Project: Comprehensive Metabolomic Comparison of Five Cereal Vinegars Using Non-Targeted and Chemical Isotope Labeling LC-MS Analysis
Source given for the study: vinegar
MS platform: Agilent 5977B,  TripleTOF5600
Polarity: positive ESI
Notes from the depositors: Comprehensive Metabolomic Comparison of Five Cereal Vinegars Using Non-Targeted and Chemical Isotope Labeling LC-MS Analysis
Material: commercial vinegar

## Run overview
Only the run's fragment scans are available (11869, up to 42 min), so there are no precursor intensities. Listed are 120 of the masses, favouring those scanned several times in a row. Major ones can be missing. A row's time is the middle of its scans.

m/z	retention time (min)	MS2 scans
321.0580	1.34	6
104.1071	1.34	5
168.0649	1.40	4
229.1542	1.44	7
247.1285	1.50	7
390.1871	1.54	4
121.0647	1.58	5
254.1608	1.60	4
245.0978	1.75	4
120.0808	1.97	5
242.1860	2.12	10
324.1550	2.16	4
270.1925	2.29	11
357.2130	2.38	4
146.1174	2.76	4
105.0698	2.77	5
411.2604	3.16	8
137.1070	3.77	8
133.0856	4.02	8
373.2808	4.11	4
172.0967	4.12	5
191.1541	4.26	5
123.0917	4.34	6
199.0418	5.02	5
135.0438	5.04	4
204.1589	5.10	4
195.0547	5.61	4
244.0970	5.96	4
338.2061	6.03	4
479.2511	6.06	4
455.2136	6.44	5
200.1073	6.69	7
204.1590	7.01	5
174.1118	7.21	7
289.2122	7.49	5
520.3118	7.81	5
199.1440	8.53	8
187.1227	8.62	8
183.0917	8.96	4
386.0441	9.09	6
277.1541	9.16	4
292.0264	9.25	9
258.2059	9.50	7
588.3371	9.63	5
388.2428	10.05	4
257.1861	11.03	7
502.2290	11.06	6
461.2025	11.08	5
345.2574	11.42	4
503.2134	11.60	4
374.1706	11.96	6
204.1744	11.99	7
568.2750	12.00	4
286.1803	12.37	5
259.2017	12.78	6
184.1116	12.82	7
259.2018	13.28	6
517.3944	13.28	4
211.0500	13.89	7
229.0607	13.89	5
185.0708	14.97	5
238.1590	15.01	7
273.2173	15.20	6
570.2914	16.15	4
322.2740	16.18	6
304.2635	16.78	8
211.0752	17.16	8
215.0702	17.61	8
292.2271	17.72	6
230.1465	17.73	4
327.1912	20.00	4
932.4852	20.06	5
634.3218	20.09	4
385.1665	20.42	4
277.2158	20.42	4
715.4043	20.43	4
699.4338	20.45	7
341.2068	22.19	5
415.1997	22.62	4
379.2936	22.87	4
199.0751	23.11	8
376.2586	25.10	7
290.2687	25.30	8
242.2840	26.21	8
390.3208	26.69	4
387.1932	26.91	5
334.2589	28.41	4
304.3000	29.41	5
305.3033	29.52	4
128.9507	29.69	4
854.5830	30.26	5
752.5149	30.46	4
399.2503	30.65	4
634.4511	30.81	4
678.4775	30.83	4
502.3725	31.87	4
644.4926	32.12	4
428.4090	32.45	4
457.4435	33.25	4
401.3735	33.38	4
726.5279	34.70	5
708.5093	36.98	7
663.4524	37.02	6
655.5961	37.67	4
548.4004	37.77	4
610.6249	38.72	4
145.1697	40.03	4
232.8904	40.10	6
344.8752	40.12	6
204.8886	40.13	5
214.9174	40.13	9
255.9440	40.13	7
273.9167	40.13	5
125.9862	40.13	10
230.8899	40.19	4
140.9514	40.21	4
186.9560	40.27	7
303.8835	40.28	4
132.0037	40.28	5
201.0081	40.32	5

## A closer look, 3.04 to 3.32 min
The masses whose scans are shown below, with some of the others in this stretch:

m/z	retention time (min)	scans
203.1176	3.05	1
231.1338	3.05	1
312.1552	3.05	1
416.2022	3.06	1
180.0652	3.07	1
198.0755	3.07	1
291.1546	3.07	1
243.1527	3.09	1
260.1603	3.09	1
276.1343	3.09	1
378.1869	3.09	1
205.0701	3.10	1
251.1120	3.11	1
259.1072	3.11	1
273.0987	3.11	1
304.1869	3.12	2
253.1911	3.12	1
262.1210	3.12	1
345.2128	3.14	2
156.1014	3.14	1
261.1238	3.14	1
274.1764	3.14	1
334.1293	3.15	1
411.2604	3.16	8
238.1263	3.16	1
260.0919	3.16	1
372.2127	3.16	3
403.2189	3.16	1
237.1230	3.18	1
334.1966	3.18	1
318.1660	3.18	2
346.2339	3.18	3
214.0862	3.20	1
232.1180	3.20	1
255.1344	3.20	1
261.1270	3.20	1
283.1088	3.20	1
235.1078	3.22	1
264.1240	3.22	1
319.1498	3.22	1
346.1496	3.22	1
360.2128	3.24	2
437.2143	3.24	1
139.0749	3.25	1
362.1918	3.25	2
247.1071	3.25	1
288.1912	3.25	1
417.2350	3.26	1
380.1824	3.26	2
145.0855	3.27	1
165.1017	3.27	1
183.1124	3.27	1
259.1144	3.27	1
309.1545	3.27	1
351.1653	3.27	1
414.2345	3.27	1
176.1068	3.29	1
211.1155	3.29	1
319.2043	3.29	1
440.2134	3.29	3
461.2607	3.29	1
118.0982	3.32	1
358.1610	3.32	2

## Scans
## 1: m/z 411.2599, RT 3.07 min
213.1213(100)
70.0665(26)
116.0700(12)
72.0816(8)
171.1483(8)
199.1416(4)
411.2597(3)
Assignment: Best ion formula, uncertain: C20H35N4O5+. The call may need more than this one scan.

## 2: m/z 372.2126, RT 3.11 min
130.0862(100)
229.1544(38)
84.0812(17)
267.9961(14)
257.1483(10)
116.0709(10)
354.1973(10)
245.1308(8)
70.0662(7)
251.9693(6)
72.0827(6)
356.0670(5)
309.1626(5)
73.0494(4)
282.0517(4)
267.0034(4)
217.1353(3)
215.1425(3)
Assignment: Likely formula C17H29N3O6 ([M+H]+, ion C17H30N3O6+). Likely class: Carboxylic acids and derivatives.
Peaks: m/z 70.0662 C4H8N+; m/z 84.0812 C5H10N+; m/z 116.0709 C5H10NO2+; m/z 130.0862 C6H12NO2+; m/z 229.1544 C11H21N2O3+; m/z 257.1483 C12H21N2O4+

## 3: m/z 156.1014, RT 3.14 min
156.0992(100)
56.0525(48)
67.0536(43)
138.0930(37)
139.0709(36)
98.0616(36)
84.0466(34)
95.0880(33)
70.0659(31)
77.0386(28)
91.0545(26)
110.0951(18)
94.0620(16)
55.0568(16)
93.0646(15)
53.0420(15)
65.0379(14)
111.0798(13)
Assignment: Neutral losses: CH3NO to 111.0798, CH2O2 to 110.0951, C3H9NO2 to 65.0379. Low-mass fragments fit 70.0659 C4H8N+. Possible markers: 70.0659 (proline immonium).

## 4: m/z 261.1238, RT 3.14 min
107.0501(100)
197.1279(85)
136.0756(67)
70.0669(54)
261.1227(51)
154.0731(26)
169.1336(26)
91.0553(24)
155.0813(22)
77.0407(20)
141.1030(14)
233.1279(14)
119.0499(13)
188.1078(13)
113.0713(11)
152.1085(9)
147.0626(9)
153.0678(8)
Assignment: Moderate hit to cyclo(tyrosyl-prolyl), O=C1C(Cc2ccc(O)cc2)N=C(O)C2CCCN12; C14H16N2O3 as [M+H]+. The formula is firmer than the structure.
Peaks: m/z 91.0553 C7H7+; m/z 107.0501 C7H7O+; m/z 113.0713 C5H9N2O+; m/z 119.0499 C8H7O+; m/z 136.0756 C8H10NO+; m/z 155.0813 C7H11N2O2+; m/z 188.1078 C12H14NO+ (C2H3NO2 lost); m/z 233.1279 C13H17N2O2+ (CO lost); m/z 261.1227 precursor

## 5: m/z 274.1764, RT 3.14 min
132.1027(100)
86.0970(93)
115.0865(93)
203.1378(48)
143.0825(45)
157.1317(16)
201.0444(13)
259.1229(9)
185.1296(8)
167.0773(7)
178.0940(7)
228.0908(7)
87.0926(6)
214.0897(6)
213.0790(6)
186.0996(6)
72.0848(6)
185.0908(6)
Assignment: Likely formula C12H23N3O4 ([M+H]+, ion C12H24N3O4+).
Peaks: m/z 86.0970 C5H12N+; m/z 87.0926 C4H11N2+; m/z 115.0865 C5H11N2O+; m/z 132.1027 C6H14NO2+; m/z 143.0825 C6H11N2O2+; m/z 185.0908 C8H13N2O3+ (C4H11NO lost); m/z 185.1296 C9H17N2O2+ (C3H7NO2 lost); m/z 203.1378 C9H19N2O3+ (C3H5NO lost)
Candidates for C12H23N3O4 [M+H]+, with the chance of each: 19% Ala-Ala-Leu, CC(C)CC(NC(=O)C(C)NC(=O)C(C)N)C(=O)O; 14% Ala-Ala-Ile, CCC(C)C(NC(=O)C(C)NC(=O)C(C)N)C(=O)O; 67% none of these

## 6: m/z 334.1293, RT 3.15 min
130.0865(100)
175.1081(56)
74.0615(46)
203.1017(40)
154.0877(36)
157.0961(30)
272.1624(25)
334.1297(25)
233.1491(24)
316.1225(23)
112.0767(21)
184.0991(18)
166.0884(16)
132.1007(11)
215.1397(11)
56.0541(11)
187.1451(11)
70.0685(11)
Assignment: Low-mass fragments fit 112.0767 C6H10NO+.

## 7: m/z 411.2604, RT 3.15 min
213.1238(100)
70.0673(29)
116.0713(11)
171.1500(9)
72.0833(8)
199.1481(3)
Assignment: [M+H]+ of C20H34N4O5; probably CC(C)C(N)C(=O)NC(C(=O)N1CCCC1C(=O)N1CCCC1C(=O)O)C(C)C or a near isomer. Likely class: Polypeptides.
Peaks: m/z 116.0713 C5H10NO2+; m/z 171.1500 C9H19N2O+; m/z 213.1238 C10H17N2O3+

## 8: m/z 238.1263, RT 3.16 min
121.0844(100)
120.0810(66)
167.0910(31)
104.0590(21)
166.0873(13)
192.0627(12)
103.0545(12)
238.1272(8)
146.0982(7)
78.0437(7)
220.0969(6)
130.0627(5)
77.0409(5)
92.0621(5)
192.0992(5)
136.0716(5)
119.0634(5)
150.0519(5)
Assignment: Ion formula C12H17N2O3+; adduct and structure open. What was isolated is the M+1 isotope of that ion.

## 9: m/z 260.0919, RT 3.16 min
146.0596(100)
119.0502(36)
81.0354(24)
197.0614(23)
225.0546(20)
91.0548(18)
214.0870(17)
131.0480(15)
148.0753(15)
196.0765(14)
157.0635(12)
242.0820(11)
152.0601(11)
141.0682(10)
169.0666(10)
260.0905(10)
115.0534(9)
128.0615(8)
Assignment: Likely formula C14H13NO4 ([M+H]+, ion C14H14NO4+).
Peaks: m/z 91.0548 C7H7+; m/z 115.0534 C9H7+; m/z 119.0502 C8H7O+; m/z 131.0480 C9H7O+; m/z 146.0596 C9H8NO+; m/z 148.0753 C9H10NO+; m/z 196.0765 C13H10NO+ (CH2O2 + H2O lost); m/z 197.0614 C13H9O2+ (CH5NO2 lost); m/z 214.0870 C13H12NO2+ (CH2O2 lost); m/z 225.0546 C14H9O3+ (H2O + NH3 lost); m/z 242.0820 C14H12NO3+ (H2O lost); m/z 260.0905 precursor

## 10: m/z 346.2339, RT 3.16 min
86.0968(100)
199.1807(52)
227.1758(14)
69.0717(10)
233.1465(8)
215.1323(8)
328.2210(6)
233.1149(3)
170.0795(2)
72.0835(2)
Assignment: Likely formula C16H31N3O5 ([M+H]+, ion C16H32N3O5+).
Peaks: m/z 86.0968 C5H12N+; m/z 199.1807 C11H23N2O+; m/z 227.1758 C12H23N2O2+; m/z 328.2210 C16H30N3O4+ (H2O lost)

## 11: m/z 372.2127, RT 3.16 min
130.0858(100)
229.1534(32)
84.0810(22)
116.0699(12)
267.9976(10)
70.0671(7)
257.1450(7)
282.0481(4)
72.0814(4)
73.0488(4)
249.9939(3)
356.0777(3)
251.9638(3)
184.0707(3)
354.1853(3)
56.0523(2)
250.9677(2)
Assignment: Likely formula C17H29N3O6 ([M+H]+, ion C17H30N3O6+). Likely class: Carboxylic acids and derivatives.
Peaks: m/z 84.0810 C5H10N+; m/z 116.0699 C5H10NO2+; m/z 130.0858 C6H12NO2+; m/z 229.1534 C11H21N2O3+

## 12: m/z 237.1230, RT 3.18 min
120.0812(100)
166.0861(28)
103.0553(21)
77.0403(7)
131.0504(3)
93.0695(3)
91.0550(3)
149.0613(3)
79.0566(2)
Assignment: Likely formula C12H16N2O3 ([M+H]+, ion C12H17N2O3+).
Peaks: m/z 103.0553 C8H7+; m/z 120.0812 C8H10N+; m/z 166.0861 C9H12NO2+ (C3H5NO lost)
Candidates for C12H16N2O3 [M+H]+, with the chance of each: 14% 2-(ethylcarbamoylamino)-3-phenylpropanoic acid, CCNC(=O)NC(Cc1ccccc1)C(=O)O; 11% Ala-phe, CC(N)C(=O)NC(Cc1ccccc1)C(=O)O; 5% beta-Ala-Phe, NCCC(=O)NC(Cc1ccccc1)C(=O)O; 70% none of these

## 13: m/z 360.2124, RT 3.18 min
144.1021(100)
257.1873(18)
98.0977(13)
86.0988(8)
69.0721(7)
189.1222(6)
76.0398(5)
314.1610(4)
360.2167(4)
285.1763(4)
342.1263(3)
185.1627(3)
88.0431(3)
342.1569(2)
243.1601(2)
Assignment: Likely formula C16H29N3O6 ([M+H]+, ion C16H30N3O6+).
Peaks: m/z 76.0398 C2H6NO2+; m/z 98.0977 C6H12N+; m/z 144.1021 C7H14NO2+; m/z 189.1222 C8H17N2O3+; m/z 257.1873 C13H25N2O3+; m/z 314.1610 C15H24NO6+ (CH6N2 lost); m/z 360.2167 precursor

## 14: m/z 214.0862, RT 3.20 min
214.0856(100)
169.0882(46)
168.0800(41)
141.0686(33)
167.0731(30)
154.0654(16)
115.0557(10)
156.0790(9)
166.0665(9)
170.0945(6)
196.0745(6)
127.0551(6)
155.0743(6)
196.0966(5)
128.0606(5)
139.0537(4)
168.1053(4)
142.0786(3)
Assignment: Likely formula C13H11NO2 ([M+H]+, ion C13H12NO2+).
Peaks: m/z 127.0551 C10H7+ (C3H5NO2 lost); m/z 139.0537 C11H7+ (C2H5NO2 lost); m/z 154.0654 C11H8N+ (C2H4O2 lost); m/z 166.0665 C12H8N+ (CH4O2 lost); m/z 168.0800 C12H10N+ (CH2O2 lost); m/z 196.0745 C13H10NO+ (H2O lost); m/z 214.0856 precursor

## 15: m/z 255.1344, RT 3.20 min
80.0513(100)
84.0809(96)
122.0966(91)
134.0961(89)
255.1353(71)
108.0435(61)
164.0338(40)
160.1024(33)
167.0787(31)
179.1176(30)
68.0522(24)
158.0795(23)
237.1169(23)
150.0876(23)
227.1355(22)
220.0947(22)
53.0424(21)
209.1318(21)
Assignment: Low-mass fragments fit 122.0966 C8H12N+, 84.0809 C5H10N+. Possible markers: 84.0809 (lysine or pipecolate immonium).

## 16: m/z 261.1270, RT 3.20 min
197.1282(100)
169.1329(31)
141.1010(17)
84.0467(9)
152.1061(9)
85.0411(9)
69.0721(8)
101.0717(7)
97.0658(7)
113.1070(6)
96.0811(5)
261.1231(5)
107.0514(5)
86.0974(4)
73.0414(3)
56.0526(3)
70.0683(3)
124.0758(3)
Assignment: Likely formula C11H20N2O3S ([M+H]+, ion C11H21N2O3S+).
Peaks: m/z 96.0811 C6H10N+; m/z 97.0658 C6H9O+; m/z 101.0717 C4H9N2O+; m/z 107.0514 C4H11OS+; m/z 113.1070 C6H13N2+; m/z 152.1061 C9H14NO+; m/z 169.1329 C9H17N2O+ (C2H4O2S lost); m/z 197.1282 C10H17N2O2+ (CH4OS lost)

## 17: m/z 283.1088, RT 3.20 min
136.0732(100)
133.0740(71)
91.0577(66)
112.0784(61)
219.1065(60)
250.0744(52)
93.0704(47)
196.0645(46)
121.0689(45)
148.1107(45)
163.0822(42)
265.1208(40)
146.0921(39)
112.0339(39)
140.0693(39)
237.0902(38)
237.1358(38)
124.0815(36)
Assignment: Comes out with scan 16, and together they fit one molecule, C11H20N2O3S, as [M+H]+ there and [M+Na]+ here. From this scan alone: Low-mass fragments fit 93.0704 C7H9+.

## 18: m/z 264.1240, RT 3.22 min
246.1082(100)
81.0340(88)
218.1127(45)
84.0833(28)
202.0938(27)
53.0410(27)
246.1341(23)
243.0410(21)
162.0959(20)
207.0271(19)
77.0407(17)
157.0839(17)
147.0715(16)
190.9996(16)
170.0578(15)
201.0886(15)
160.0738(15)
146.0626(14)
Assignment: Unknown.

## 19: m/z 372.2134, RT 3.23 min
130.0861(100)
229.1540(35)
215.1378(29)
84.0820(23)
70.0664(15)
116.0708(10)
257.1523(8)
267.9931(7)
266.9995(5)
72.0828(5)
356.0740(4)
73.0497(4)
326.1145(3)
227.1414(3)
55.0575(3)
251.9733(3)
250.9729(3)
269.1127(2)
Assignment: Likely formula C17H29N3O6 ([M+H]+, ion C17H30N3O6+).
Peaks: m/z 70.0664 C4H8N+; m/z 84.0820 C5H10N+; m/z 116.0708 C5H10NO2+; m/z 130.0861 C6H12NO2+; m/z 215.1378 C10H19N2O3+; m/z 229.1540 C11H21N2O3+

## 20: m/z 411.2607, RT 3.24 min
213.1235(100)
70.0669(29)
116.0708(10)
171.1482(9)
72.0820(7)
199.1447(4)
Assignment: [M+H]+ of C20H34N4O5; probably CC(C)C(N)C(=O)NC(C(=O)N1CCCC1C(=O)N1CCCC1C(=O)O)C(C)C or a near isomer.
Peaks: m/z 72.0820 C4H10N+; m/z 116.0708 C5H10NO2+; m/z 171.1482 C9H19N2O+; m/z 213.1235 C10H17N2O3+

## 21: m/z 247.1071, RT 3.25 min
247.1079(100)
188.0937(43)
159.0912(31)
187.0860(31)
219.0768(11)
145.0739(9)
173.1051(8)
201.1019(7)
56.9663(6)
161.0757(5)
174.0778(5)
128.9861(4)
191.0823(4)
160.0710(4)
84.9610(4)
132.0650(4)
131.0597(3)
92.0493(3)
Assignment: Likely formula C13H14N2O3 ([M+H]+, ion C13H15N2O3+).
Peaks: m/z 92.0493 C6H6N+; m/z 131.0597 C8H7N2+; m/z 132.0650 C5H10NO3+; m/z 159.0912 C10H11N2+ (C3H4O3 lost); m/z 187.0860 C11H11N2O+ (C2H4O2 lost); m/z 191.0823 C10H11N2O2+ (C3H4O lost); m/z 201.1019 C12H13N2O+ (CH2O2 lost); m/z 219.0768 C11H11N2O3+ (C2H4 lost); m/z 247.1079 precursor

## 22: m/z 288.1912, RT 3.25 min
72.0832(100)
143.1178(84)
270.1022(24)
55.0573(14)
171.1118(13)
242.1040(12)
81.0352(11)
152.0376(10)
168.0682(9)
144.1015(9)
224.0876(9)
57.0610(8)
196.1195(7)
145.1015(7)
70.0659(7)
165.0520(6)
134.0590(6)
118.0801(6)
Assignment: Likely formula C13H25N3O4 ([M+H]+, ion C13H26N3O4+). Some main peaks are unassigned, so the spectrum may be mixed.

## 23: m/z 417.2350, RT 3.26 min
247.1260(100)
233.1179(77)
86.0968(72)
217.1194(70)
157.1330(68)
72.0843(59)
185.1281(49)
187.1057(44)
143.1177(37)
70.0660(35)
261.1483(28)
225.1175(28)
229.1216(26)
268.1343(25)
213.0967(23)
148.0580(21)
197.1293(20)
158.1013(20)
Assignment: Low-mass fragments fit 86.0968 C5H12N+, 70.0660 C4H8N+. Possible markers: 86.0968 (leucine or isoleucine immonium), 70.0660 (proline immonium).

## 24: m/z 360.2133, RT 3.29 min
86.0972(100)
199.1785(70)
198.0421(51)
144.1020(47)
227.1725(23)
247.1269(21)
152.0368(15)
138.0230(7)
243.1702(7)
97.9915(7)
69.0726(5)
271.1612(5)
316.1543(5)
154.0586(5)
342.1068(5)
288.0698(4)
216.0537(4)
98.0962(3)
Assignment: Likely formula C16H29N3O6 ([M+H]+, ion C16H30N3O6+).

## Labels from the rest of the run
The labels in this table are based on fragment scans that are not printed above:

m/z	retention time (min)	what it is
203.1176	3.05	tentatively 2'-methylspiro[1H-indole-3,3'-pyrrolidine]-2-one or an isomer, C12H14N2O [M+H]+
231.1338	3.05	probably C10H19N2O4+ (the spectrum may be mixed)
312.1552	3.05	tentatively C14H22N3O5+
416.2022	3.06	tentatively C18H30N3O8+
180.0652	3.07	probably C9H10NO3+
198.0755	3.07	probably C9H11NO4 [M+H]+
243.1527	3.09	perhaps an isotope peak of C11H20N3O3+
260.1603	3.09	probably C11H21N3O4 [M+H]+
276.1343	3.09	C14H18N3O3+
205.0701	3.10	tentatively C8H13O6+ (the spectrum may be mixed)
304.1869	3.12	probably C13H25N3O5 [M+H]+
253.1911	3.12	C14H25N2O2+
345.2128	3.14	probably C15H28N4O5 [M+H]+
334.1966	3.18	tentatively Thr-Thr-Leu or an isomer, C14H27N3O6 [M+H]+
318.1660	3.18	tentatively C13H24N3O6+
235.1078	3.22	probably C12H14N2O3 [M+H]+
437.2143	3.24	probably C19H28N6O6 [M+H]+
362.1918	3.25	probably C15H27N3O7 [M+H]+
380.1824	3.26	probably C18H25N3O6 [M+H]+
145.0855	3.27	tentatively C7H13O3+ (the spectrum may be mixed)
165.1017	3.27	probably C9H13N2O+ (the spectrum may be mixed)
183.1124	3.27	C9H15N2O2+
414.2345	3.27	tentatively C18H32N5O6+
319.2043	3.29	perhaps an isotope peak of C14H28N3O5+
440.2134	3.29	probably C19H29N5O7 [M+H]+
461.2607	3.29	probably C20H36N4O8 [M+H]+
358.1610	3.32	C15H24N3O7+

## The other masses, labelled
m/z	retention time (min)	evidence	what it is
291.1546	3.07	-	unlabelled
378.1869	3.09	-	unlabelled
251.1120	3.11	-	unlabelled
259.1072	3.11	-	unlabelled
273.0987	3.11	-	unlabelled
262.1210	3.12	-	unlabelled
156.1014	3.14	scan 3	unlabelled
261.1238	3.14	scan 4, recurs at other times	tentatively cyclo(tyrosyl-prolyl) or an isomer, C14H16N2O3 [M+H]+ (perhaps background, or a peak's tail)
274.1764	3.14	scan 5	probably C12H23N3O4 [M+H]+
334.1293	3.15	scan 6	unlabelled
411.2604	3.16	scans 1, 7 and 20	likely CC(C)C(N)C(=O)NC(C(=O)N1CCCC1C(=O)N1CCCC1C(=O)O)C(C)C or an isomer, C20H34N4O5 [M+H]+
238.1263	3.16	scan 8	perhaps an isotope peak of C12H17N2O3+
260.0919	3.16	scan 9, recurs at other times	probably C14H13NO4 [M+H]+ (perhaps background, or a peak's tail)
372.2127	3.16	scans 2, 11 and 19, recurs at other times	probably C17H29N3O6 [M+H]+ (perhaps background, or a peak's tail)
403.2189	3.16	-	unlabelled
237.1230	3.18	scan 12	probably C12H16N2O3 [M+H]+
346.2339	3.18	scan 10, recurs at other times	probably C16H31N3O5 [M+H]+ (perhaps background, or a peak's tail)
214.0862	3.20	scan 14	probably C13H11NO2 [M+H]+
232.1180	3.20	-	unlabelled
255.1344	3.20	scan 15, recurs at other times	unlabelled (perhaps background, or a peak's tail)
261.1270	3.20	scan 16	probably C11H20N2O3S [M+H]+
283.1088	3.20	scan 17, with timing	probably [M+Na]+ of the molecule that gives 261.1270 (C11H20N2O3S)
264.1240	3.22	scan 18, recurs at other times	unlabelled (perhaps background, or a peak's tail)
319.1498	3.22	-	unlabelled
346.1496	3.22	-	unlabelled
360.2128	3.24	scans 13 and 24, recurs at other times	probably C16H29N3O6 [M+H]+ (perhaps background, or a peak's tail)
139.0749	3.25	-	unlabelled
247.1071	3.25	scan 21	probably C13H14N2O3 [M+H]+
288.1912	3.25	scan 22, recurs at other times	probably C13H25N3O4 [M+H]+ (the spectrum may be mixed) (perhaps background, or a peak's tail)
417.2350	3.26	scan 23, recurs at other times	unlabelled (perhaps background, or a peak's tail)
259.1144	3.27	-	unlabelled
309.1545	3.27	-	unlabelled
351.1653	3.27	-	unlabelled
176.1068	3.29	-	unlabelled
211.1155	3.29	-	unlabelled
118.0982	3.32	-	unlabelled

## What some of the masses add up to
- At 3.20 min, 2 masses probably come from one molecule, C11H20N2O3S: 261.1270 [M+H]+ and 283.1088 [M+Na]+.